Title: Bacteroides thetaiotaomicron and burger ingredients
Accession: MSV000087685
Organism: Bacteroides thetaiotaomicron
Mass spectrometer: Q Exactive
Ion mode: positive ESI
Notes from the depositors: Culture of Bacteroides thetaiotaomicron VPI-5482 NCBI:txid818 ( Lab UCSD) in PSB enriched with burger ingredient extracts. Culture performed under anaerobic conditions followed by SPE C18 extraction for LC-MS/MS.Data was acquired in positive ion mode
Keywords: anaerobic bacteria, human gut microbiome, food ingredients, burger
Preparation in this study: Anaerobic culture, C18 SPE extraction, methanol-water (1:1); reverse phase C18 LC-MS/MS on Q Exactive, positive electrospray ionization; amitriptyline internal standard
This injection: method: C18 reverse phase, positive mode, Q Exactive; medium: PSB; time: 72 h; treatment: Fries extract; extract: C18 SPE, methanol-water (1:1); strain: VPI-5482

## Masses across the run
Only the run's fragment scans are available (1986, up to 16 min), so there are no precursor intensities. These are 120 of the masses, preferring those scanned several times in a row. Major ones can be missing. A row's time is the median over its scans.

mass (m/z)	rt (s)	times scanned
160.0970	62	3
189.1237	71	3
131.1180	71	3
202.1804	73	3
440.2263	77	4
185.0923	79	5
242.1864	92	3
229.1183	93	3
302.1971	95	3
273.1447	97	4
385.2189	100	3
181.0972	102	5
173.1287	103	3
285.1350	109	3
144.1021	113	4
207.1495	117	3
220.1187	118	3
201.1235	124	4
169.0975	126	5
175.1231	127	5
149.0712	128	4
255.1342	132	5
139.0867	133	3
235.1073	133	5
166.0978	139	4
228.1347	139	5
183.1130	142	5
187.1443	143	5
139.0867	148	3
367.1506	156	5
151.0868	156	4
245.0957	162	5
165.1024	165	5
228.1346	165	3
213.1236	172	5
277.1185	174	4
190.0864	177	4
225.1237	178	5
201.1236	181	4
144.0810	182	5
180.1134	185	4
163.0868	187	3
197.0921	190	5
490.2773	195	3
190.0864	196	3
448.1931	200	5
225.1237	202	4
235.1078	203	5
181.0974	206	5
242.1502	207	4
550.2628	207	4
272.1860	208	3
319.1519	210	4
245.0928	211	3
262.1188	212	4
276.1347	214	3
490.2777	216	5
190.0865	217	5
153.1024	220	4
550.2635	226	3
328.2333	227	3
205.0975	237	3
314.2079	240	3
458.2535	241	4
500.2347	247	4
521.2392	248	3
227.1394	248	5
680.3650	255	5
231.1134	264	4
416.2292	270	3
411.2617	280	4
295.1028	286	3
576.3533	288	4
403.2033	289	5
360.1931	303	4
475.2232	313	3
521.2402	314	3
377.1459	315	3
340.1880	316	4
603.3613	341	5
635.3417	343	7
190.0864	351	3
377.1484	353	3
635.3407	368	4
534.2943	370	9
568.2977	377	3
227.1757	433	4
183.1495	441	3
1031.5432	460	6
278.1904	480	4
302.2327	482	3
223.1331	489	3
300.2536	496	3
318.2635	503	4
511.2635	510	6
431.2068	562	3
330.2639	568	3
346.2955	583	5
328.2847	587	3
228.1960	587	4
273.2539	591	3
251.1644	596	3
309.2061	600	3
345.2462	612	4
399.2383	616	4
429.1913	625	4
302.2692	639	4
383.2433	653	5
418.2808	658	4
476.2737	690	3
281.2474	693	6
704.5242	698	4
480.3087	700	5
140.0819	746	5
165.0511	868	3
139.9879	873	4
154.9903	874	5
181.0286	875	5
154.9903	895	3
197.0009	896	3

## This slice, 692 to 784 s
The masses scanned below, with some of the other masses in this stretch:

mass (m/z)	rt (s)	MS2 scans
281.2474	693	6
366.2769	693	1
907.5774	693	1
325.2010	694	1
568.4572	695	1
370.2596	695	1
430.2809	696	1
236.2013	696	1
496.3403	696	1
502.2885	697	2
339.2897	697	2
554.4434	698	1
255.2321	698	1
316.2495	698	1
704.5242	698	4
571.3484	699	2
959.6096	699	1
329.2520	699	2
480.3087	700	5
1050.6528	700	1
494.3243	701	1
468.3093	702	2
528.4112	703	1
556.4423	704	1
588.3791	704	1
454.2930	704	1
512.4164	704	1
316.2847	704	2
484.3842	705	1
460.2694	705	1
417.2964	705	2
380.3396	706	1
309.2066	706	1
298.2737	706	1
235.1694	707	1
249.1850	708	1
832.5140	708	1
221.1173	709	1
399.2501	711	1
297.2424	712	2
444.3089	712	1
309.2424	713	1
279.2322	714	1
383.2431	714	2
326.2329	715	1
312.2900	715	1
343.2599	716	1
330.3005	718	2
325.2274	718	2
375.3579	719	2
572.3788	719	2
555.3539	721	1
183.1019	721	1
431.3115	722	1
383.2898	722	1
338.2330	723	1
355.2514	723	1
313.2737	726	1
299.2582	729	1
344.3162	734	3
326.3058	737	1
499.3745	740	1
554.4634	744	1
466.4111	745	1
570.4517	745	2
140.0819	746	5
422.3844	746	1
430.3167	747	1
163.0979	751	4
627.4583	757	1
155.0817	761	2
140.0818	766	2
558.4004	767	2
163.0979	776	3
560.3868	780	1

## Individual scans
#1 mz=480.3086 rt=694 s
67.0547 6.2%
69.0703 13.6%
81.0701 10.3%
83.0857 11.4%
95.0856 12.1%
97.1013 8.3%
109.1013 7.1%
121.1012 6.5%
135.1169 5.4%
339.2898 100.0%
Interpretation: [M+H]+ of LPE 18:1, C23H46NO7P (rule-based lipid annotation).
Peak assignments:
- 67.0547 C5H7+
- 69.0703 C5H9+
- 81.0701 C6H9+
- 83.0857 C6H11+
- 95.0856 C7H11+
- 97.1013 C7H13+
- 109.1013 C8H13+
- 121.1012 C9H13+
- 135.1169 C10H15+
- 339.2898 C21H39O3+

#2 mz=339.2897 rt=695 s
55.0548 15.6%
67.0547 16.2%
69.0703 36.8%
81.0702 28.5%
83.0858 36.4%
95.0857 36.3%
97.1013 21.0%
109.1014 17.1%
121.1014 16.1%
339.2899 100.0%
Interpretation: Ion formula C21H39O3+; adduct and structure open.
Peak assignments:
- 55.0548 C4H7+
- 67.0547 C5H7+
- 69.0703 C5H9+
- 81.0702 C6H9+
- 83.0858 C6H11+
- 95.0857 C7H11+
- 97.1013 C7H13+
- 109.1014 C8H13+
- 121.1014 C9H13+
- 339.2899 C21H39O3+ (precursor)

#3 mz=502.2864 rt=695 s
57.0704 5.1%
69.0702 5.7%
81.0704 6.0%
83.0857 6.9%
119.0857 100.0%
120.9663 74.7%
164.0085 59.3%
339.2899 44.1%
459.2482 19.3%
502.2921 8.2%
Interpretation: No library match. No confident formula. By mass alone: 119.0857 C9H11+, 83.0857 C6H11+, 81.0704 C6H9+, 69.0702 C5H9+, 57.0704 C4H9+.

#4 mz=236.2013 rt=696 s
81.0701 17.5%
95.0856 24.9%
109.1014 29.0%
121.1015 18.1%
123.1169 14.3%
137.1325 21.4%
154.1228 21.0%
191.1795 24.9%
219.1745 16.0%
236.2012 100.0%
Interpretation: Ion C15H26NO+, likely [M+H]+ of C15H25NO; structure open.
Ranked candidates for C15H25NO [M+H]+:
- 3,7,11-trimethyldodeca-2,6,10-trienamide, CC(C)=CCCC(C)=CCCC(C)=CC(N)=O: 0.29
- CC(=CC(N)=O)CCC1=C(C)CCCC1(C)C (in silico): 0.07
- not listed: 0.64
Peak assignments:
- 81.0701 C6H9+
- 95.0856 C7H11+
- 109.1014 C8H13+
- 121.1015 C9H13+
- 123.1169 C9H15+
- 137.1325 C10H17+ loss of C5H9NO
- 154.1228 C9H16NO+ loss of C6H10
- 191.1795 C14H23+ loss of CH3NO
- 219.1745 C15H23O+ loss of NH3
- 236.2012 C15H26NO+ (precursor)

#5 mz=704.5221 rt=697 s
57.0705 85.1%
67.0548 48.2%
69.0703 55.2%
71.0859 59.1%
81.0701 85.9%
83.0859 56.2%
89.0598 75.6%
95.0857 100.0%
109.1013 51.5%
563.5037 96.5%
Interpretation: Ion formula C38H75NO8P+; adduct and structure open.
Peak assignments:
- 57.0705 C4H9+
- 67.0548 C5H7+
- 69.0703 C5H9+
- 71.0859 C5H11+
- 81.0701 C6H9+
- 83.0859 C6H11+
- 95.0857 C7H11+
- 109.1013 C8H13+
- 563.5037 C36H67O4+

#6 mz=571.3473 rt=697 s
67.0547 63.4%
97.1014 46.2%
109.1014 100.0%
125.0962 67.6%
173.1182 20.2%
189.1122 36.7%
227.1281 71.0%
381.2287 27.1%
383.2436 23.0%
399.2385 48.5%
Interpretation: Ion formula probably C30H51O10+.
Peak assignments:
- 67.0547 C5H7+
- 97.1014 C7H13+
- 109.1014 C8H13+
- 125.0962 C8H13O+
- 173.1182 C9H17O3+
- 189.1122 C9H17O4+
- 227.1281 C12H19O4+
- 381.2287 C21H33O6+
- 383.2436 C21H35O6+
- 399.2385 C21H35O7+

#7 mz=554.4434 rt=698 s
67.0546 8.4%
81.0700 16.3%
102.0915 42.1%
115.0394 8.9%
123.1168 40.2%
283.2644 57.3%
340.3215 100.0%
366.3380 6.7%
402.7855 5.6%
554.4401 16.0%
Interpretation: Ion formula C32H60NO6+; adduct and structure open.
Peak assignments:
- 67.0546 C5H7+
- 81.0700 C6H9+
- 102.0915 C5H12NO+
- 115.0394 C5H7O3+
- 123.1168 C9H15+
- 283.2644 C18H35O2+
- 340.3215 C21H42NO2+
- 366.3380 C23H44NO2+
- 554.4401 C32H60NO6+ (precursor)

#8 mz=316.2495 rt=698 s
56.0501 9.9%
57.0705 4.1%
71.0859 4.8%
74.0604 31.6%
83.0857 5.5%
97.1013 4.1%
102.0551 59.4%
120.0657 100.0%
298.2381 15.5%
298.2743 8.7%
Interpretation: Ion formula C17H34NO4+; adduct and structure open. Class: Carboxylic acids and derivatives.
Peak assignments:
- 56.0501 C3H6N+
- 57.0705 C4H9+
- 71.0859 C5H11+
- 74.0604 C3H8NO+
- 83.0857 C6H11+
- 97.1013 C7H13+
- 102.0551 C4H8NO2+
- 120.0657 C4H10NO3+
- 298.2381 C17H32NO3+ loss of H2O

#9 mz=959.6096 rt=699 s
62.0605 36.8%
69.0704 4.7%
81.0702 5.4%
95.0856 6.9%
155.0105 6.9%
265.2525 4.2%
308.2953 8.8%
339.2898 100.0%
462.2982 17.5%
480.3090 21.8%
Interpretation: Comes out with scan 1, and the two masses fit one molecule, C23H46NO7P, as [M+H]+ there and [2M+H]+ here. The ion is then C46H93N2O14P2+.
Peak assignments:
- 62.0605 C2H8NO+
- 69.0704 C5H9+
- 81.0702 C6H9+
- 95.0856 C7H11+
- 155.0105 C3H8O5P+
- 265.2525 C18H33O+
- 308.2953 C20H38NO+
- 339.2898 C21H39O3+
- 462.2982 C23H45NO6P+
- 480.3090 C23H47NO7P+

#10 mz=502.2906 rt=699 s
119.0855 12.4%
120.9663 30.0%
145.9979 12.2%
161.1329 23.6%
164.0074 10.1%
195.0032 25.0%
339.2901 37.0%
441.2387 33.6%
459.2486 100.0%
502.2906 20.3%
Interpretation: C23H46NO7P, [M+Na]+: LPE 18:1 or an isomer (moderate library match). Double-bond position and branching are not determined.
Peak assignments:
- 145.9979 C2H6NNaO3P+
- 195.0032 C3H9NaO6P+
- 339.2901 C21H39O3+
- 441.2387 C21H39NaO6P+ loss of C2H7NO
- 459.2486 C21H41NaO7P+ loss of C2H5N
- 502.2906 C23H46NNaO7P+ (precursor)

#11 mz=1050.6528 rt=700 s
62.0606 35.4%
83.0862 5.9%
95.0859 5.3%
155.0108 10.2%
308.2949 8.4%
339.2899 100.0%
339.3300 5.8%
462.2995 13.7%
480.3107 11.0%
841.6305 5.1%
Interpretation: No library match. No confident formula. By mass alone: 95.0859 C7H11+, 83.0862 C6H11+, 62.0606 C2H8NO+.

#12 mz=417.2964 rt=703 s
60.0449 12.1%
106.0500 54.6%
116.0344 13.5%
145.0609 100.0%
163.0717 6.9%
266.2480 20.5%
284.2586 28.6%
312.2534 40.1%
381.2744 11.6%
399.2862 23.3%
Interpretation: Ion C21H41N2O6+, likely [M+H]+ of C21H40N2O6; structure open. Class: Carboxylic acids and derivatives.
Ranked candidates for C21H40N2O6 [M+H]+:
- CCCCCCCCCCCCCC(O)CC(=O)NCC(=O)NC(CO)C(=O)O (in silico): 0.15
- CC(C)CCCCCCCCCCC(O)CC(=O)NCC(=O)NC(CO)C(=O)O (in silico): 0.06
- not listed: 0.79
Peak assignments:
- 60.0449 C2H6NO+
- 106.0500 C3H8NO3+
- 116.0344 C4H6NO3+
- 145.0609 C5H9N2O3+
- 163.0717 C5H11N2O4+
- 266.2480 C17H32NO+
- 284.2586 C17H34NO2+
- 312.2534 C18H34NO3+
- 381.2744 C21H37N2O4+ loss of 2 H2O
- 399.2862 C21H39N2O5+ loss of H2O

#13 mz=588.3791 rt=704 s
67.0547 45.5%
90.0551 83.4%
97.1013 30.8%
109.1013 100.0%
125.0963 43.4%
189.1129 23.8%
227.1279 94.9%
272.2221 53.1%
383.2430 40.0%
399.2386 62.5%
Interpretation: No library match. No confident formula. By mass alone: 125.0963 C8H13O+, 109.1013 C8H13+, 97.1013 C7H13+, 90.0551 C3H8NO2+, 67.0547 C5H7+.

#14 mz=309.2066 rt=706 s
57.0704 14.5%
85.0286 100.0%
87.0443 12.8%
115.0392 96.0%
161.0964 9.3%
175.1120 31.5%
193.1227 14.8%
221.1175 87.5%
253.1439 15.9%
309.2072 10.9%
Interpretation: Ion C18H29O4+, likely [M+H]+ of C18H28O4; structure open.
Peak assignments:
- 57.0704 C4H9+
- 85.0286 C4H5O2+
- 87.0443 C4H7O2+
- 115.0392 C5H7O3+
- 161.0964 C11H13O+
- 175.1120 C12H15O+
- 193.1227 C12H17O2+
- 221.1175 C13H17O3+ loss of C5H12O
- 253.1439 C14H21O4+ loss of C4H8
- 309.2072 C18H29O4+ (precursor)

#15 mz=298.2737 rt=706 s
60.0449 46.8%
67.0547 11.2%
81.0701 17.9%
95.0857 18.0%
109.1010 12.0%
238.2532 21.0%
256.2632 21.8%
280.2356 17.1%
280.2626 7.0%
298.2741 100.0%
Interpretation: Ion formula C18H36NO2+; adduct and structure open.
Peak assignments:
- 60.0449 C2H6NO+
- 67.0547 C5H7+
- 81.0701 C6H9+
- 95.0857 C7H11+
- 109.1010 C8H13+
- 238.2532 C16H32N+ loss of C2H4O2
- 256.2632 C16H34NO+ loss of C2H2O
- 280.2626 C18H34NO+ loss of H2O
- 298.2741 C18H36NO2+ (precursor)

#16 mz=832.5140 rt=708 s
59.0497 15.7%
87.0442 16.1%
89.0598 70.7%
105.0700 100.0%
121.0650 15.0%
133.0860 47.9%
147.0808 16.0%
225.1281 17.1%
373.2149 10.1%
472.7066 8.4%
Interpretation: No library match. No confident formula. By mass alone: 133.0860 C6H13O3+, 121.0650 C8H9O+, 105.0700 C8H9+, 89.0598 C4H9O2+, 87.0442 C4H7O2+, 59.0497 C3H7O+. Commonly read as 133.0860 (polyethylene glycol unit), 89.0598 (polyethylene glycol unit), though other structures fit.

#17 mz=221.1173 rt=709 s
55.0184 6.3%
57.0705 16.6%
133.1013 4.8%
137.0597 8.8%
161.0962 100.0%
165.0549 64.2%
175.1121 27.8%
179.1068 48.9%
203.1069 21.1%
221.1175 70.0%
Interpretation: Ion formula C13H17O3+; adduct and structure open.
Peak assignments:
- 55.0184 C3H3O+
- 57.0705 C4H9+
- 133.1013 C10H13+ loss of C3H4O3
- 137.0597 C8H9O2+ loss of C5H8O
- 161.0962 C11H13O+ loss of C2H4O2
- 165.0549 C9H9O3+ loss of C4H8
- 175.1121 C12H15O+ loss of CH2O2
- 179.1068 C11H15O2+ loss of C2H2O
- 203.1069 C13H15O2+ loss of H2O
- 221.1175 C13H17O3+ (precursor)

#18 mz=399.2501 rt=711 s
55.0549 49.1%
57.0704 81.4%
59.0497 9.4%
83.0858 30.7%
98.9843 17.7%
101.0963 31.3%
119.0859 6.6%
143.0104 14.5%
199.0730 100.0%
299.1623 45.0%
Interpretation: Ion formula C18H40O7P+; adduct and structure open.
Peak assignments:
- 55.0549 C4H7+
- 57.0704 C4H9+
- 59.0497 C3H7O+
- 83.0858 C6H11+
- 98.9843 H4O4P+
- 101.0963 C6H13O+
- 119.0859 C9H11+
- 143.0104 C2H8O5P+
- 199.0730 C6H16O5P+
- 299.1623 C12H28O6P+

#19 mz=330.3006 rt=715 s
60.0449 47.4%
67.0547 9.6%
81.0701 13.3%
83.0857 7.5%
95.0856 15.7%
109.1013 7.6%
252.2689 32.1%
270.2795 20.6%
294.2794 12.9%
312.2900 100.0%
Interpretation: Ion formula C19H40NO3+; adduct and structure open.
Peak assignments:
- 60.0449 C2H6NO+
- 67.0547 C5H7+
- 81.0701 C6H9+
- 83.0857 C6H11+
- 95.0856 C7H11+
- 109.1013 C8H13+
- 252.2689 C17H34N+ loss of C2H6O3
- 270.2795 C17H36NO+ loss of C2H4O2
- 294.2794 C19H36NO+ loss of 2 H2O
- 312.2900 C19H38NO2+ loss of H2O

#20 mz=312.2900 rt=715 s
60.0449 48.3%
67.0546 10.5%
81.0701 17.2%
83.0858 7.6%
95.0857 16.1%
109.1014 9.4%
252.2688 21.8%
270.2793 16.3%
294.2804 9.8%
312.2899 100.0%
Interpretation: Ion formula C19H38NO2+; adduct and structure open.
Peak assignments:
- 60.0449 C2H6NO+
- 67.0546 C5H7+
- 81.0701 C6H9+
- 83.0858 C6H11+
- 95.0857 C7H11+
- 109.1014 C8H13+
- 252.2688 C17H34N+ loss of C2H4O2
- 270.2793 C17H36NO+ loss of C2H2O
- 294.2804 C19H36NO+ loss of H2O
- 312.2899 C19H38NO2+ (precursor)

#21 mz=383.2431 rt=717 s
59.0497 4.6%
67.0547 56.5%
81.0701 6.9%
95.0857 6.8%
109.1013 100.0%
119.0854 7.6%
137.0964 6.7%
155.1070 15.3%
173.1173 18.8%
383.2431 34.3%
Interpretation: Ion formula probably C21H35O6+. May be an in-source fragment.
Peak assignments:
- 59.0497 C3H7O+
- 67.0547 C5H7+
- 81.0701 C6H9+
- 95.0857 C7H11+
- 109.1013 C8H13+
- 119.0854 C9H11+
- 137.0964 C9H13O+
- 155.1070 C9H15O2+
- 173.1173 C9H17O3+
- 383.2431 C21H35O6+ (precursor)

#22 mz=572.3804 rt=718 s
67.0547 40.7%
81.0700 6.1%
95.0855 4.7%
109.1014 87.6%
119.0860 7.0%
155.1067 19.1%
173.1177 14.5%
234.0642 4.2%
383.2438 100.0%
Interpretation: Ion formula probably C30H54NO9+.
Peak assignments:
- 67.0547 C5H7+
- 81.0700 C6H9+
- 95.0855 C7H11+
- 109.1014 C8H13+
- 119.0860 C9H11+
- 155.1067 C9H15O2+
- 173.1177 C9H17O3+
- 383.2438 C21H35O6+

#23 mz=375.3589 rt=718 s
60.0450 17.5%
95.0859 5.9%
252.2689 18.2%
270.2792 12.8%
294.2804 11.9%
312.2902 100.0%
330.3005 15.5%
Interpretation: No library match. Candidate ion formulas, none certain: C21H47N2O3+, score 0.53. If C21H47N2O3+: fragment formulas: 330.3005 C19H40NO3+, 312.2902 C19H38NO2+, 294.2804 C19H36NO+, 270.2792 C17H36NO+, 95.0859 C7H11+, 60.0450 C2H6NO+. Neutral losses: C2H7N to 330.3005.

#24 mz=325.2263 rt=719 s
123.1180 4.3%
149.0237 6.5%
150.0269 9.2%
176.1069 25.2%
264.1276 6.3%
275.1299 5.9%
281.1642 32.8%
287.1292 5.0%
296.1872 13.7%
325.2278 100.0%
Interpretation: Ion formula probably C21H29N2O+. This scan alone may not settle the call.
Peak assignments:
- 176.1069 C11H14NO+
- 281.1642 C18H21N2O+ loss of C3H8
- 325.2278 C21H29N2O+ (precursor)

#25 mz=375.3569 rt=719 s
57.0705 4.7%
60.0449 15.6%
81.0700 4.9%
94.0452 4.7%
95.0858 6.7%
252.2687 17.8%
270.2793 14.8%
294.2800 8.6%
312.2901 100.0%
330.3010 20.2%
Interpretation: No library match. Candidate ion formulas, none certain: C21H47N2O3+, score 0.19. By mass alone: 95.0858 C7H11+, 60.0449 C2H6NO+.

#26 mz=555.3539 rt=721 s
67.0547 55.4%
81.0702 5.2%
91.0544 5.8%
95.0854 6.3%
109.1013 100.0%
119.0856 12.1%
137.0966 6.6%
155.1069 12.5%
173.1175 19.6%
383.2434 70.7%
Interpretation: Ion formula probably C30H51O9+.
Peak assignments:
- 67.0547 C5H7+
- 81.0702 C6H9+
- 91.0544 C7H7+
- 95.0854 C7H11+
- 109.1013 C8H13+
- 119.0856 C9H11+
- 137.0966 C9H13O+
- 155.1069 C9H15O2+
- 173.1175 C9H17O3+
- 383.2434 C21H35O6+

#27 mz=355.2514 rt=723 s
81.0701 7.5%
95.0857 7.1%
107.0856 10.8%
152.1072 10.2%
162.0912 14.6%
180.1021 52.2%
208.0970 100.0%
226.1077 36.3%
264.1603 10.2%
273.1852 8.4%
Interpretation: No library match. No confident formula. By mass alone: 152.1072 C9H14NO+, 107.0856 C8H11+, 95.0857 C7H11+, 81.0701 C6H9+.

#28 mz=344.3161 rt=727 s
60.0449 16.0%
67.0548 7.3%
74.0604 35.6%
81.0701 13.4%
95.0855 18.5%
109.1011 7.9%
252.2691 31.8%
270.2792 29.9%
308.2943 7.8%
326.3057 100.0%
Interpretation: Tentatively the lipid Cer 20:0;O2 (C20H41NO3, [M+H]+).
Peak assignments:
- 60.0449 C2H6NO+
- 67.0548 C5H7+
- 74.0604 C3H8NO+
- 81.0701 C6H9+
- 95.0855 C7H11+
- 109.1011 C8H13+
- 252.2691 C17H34N+ loss of C3H8O3
- 270.2792 C17H36NO+ loss of C3H6O2
- 308.2943 C20H38NO+ loss of 2 H2O
- 326.3057 C20H40NO2+ loss of H2O

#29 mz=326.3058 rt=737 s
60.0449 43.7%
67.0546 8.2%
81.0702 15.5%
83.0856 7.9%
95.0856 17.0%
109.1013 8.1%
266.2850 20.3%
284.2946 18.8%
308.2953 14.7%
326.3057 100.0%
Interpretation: Appears at about the same time as scan 28, and the two masses fit one molecule, C20H41NO3, as [M+H]+ there and [M+H-H2O]+ here. That would make the ion C20H40NO2+.
Peak assignments:
- 60.0449 C2H6NO+
- 67.0546 C5H7+
- 81.0702 C6H9+
- 83.0856 C6H11+
- 95.0856 C7H11+
- 109.1013 C8H13+
- 266.2850 C18H36N+ loss of C2H4O2
- 284.2946 C18H38NO+ loss of C2H2O
- 308.2953 C20H38NO+ loss of H2O
- 326.3057 C20H40NO2+ (precursor)

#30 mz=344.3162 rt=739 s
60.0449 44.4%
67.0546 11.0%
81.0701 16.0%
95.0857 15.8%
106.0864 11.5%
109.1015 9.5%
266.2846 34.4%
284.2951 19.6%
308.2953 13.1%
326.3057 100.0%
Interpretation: Lipid Cer 20:0;O2 (C20H41NO3, [M+H]+); chains and positions are not fixed.
Peak assignments:
- 60.0449 C2H6NO+
- 67.0546 C5H7+
- 81.0701 C6H9+
- 95.0857 C7H11+
- 106.0864 C4H12NO2+
- 109.1015 C8H13+
- 266.2846 C18H36N+ loss of C2H6O3
- 284.2951 C18H38NO+ loss of C2H4O2
- 308.2953 C20H38NO+ loss of 2 H2O
- 326.3057 C20H40NO2+ loss of H2O

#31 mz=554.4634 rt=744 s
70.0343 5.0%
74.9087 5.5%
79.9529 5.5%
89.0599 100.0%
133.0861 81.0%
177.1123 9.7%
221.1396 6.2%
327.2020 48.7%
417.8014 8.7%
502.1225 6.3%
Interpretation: Ion C29H64NO8+, likely [M+NH4]+ of C29H60O8; structure open.
Ranked candidates for C29H60O8 [M+NH4]+:
- CCCCCCCCCCCCCCCOCCOCCOCCOCCOCCOCCOCCO: 0.24
- CCCCCCCCCCCCCC(C)OCCOCCOCCOCCOCCOCCOCCO (in silico): 0.06
- not listed: 0.70
Peak assignments:
- 327.2020 C14H31O8+

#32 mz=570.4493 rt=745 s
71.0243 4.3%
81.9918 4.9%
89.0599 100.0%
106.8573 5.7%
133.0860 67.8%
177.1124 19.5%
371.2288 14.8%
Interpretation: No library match. No confident formula. By mass alone: 133.0860 C6H13O3+, 89.0599 C4H9O2+. Commonly read as 133.0860 (polyethylene glycol unit), 89.0599 (polyethylene glycol unit), though other structures fit.

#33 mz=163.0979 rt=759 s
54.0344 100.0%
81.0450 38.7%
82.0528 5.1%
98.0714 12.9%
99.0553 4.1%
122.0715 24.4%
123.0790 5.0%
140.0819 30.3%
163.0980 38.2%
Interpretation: Ion C8H11N4+, likely [M+H]+ of C8H10N4; structure open.
Peak assignments:
- 54.0344 C3H4N+
- 81.0450 C4H5N2+ loss of C4H6N2
- 98.0714 C4H8N3+ loss of C4H3N
- 122.0715 C6H8N3+ loss of C2H3N
- 163.0980 C8H11N4+ (precursor)

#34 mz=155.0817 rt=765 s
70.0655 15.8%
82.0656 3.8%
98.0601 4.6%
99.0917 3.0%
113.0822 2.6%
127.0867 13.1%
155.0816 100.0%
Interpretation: [M+H]+ of C7H10N2O2; probably Cyclo-prolylglycine, O=C1NCC(=O)N2CCCC12 or a near isomer.
Ranked candidates for C7H10N2O2 [M+H]+:
- Cyclo-prolylglycine, O=C1NCC(=O)N2CCCC12: 0.46
- not listed: 0.54
Peak assignments:
- 70.0655 C4H8N+ loss of C3H3NO2
- 82.0656 C5H8N+ loss of C2H3NO2
- 98.0601 C5H8NO+ loss of C2H3NO
- 99.0917 C5H11N2+ loss of C2O2
- 127.0867 C6H11N2O+ loss of CO
- 155.0816 C7H11N2O2+ (precursor)

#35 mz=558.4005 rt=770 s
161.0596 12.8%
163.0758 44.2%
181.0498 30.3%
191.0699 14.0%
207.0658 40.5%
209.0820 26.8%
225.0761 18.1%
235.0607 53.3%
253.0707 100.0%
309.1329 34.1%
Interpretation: [M+NH4]+ of C30H52O8; a weak lead is tetrapentyl cyclohexane-1,2,4,5-tetracarboxylate, CCCCCOC(=O)C1CC(C(=O)OCCCCC)C(C(=O)OCCCCC)CC1C(=O)OCCCCC or something close to it. Class: Carboxylic acids and derivatives.
Peak assignments:
- 161.0596 C10H9O2+
- 163.0758 C10H11O2+
- 181.0498 C9H9O4+
- 191.0699 C11H11O3+
- 207.0658 C11H11O4+
- 209.0820 C11H13O4+
- 225.0761 C11H13O5+
- 235.0607 C12H11O5+
- 253.0707 C12H13O6+

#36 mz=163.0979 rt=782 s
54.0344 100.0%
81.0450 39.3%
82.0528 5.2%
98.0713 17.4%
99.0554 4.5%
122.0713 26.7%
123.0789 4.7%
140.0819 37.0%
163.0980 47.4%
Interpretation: Ion C8H11N4+, likely [M+H]+ of C8H10N4; structure open.
Peak assignments:
- 54.0344 C3H4N+
- 81.0450 C4H5N2+ loss of C4H6N2
- 98.0713 C4H8N3+ loss of C4H3N
- 122.0713 C6H8N3+ loss of C2H3N
- 163.0980 C8H11N4+ (precursor)

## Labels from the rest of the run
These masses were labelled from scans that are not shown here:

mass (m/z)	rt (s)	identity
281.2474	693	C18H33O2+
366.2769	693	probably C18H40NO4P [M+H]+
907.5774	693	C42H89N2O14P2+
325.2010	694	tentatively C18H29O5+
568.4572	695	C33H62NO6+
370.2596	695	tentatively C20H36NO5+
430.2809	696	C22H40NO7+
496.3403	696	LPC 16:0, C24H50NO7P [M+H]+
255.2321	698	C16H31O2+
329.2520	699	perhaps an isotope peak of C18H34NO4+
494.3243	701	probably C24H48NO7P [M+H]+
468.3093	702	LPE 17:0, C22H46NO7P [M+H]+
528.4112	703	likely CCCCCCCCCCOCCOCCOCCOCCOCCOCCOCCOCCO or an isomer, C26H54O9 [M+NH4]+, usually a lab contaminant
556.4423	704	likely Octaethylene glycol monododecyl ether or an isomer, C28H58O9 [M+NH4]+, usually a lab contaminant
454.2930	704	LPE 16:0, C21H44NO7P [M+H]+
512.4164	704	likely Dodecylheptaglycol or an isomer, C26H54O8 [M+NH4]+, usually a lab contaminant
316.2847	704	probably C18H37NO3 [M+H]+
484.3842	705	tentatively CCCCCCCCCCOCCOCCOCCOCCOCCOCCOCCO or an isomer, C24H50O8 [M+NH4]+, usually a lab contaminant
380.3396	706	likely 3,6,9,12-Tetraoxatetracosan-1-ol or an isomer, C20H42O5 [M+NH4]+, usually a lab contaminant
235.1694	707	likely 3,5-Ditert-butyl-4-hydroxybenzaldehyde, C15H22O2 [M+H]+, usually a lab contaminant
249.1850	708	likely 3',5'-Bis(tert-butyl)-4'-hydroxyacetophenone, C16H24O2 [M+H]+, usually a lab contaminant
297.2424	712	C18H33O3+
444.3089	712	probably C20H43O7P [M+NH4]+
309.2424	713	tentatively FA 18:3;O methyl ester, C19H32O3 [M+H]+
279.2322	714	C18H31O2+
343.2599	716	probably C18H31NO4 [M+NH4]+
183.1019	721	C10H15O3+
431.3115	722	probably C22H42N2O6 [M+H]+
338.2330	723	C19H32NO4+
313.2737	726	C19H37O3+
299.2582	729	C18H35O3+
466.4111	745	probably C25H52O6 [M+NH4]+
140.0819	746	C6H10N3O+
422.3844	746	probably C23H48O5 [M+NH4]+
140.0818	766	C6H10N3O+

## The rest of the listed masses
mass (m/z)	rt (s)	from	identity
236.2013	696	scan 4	probably C15H25NO [M+H]+
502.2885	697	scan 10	tentatively LPE 18:1 or an isomer, C23H46NO7P [M+Na]+
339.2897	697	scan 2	C21H39O3+
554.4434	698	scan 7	C32H60NO6+
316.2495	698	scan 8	C17H34NO4+
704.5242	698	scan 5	C38H75NO8P+
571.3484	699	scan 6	tentatively C30H51O10+
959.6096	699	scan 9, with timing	probably [2M+H]+ of the molecule that gives 480.3087 (LPE 18:1)
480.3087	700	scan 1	LPE 18:1, C23H46NO7P [M+H]+
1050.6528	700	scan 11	not assigned
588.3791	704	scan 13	not assigned
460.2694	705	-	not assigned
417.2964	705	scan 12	probably C21H40N2O6 [M+H]+
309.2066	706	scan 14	probably C18H28O4 [M+H]+
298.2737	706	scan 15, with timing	probably [M+H-H2O]+ of the molecule that gives 316.2847 (C18H37NO3)
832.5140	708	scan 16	not assigned
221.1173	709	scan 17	C13H17O3+
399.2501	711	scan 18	C18H40O7P+
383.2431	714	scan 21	tentatively C21H35O6+
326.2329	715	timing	probably [M+H]+ of the molecule that gives 343.2599 (C18H31NO4)
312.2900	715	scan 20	C19H38NO2+
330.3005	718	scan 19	C19H40NO3+
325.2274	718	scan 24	tentatively C21H29N2O+
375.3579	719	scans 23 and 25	not assigned
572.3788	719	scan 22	tentatively C30H54NO9+
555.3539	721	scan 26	tentatively C30H51O9+
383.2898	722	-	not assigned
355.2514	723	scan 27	not assigned
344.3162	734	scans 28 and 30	Cer 20:0;O2, C20H41NO3 [M+H]+
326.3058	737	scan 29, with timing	probably [M+H-H2O]+ of the molecule that gives 344.3162 (Cer 20:0;O2)
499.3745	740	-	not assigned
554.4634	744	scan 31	probably C29H60O8 [M+NH4]+
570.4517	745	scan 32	not assigned
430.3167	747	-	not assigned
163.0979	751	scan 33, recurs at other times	probably C8H10N4 [M+H]+ (perhaps background, or a peak's tail)
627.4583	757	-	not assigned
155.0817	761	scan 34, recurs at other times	likely Cyclo-prolylglycine or an isomer, C7H10N2O2 [M+H]+ (perhaps background, or a peak's tail)
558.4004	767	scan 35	tentatively tetrapentyl cyclohexane-1,2,4,5-tetracarboxylate or an isomer, C30H52O8 [M+NH4]+, usually a lab contaminant
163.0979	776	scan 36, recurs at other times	probably C8H10N4 [M+H]+ (perhaps background, or a peak's tail)
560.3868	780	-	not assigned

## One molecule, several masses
- At 700 s, 2 masses probably come from one molecule, LPE 18:1 (C23H46NO7P): 480.3087 [M+H]+ and 959.6096 [2M+H]+.
- At 704 s, 2 masses probably come from one molecule, C18H37NO3: 316.2847 [M+H]+ and 298.2737 [M+H-H2O]+.
- At 716 s, 2 masses probably come from one molecule, C18H31NO4: 343.2599 [M+NH4]+ and 326.2329 [M+H]+.
- At 734 s, 2 masses probably come from one molecule, Cer 20:0;O2 (C20H41NO3): 344.3162 [M+H]+ and 326.3058 [M+H-H2O]+.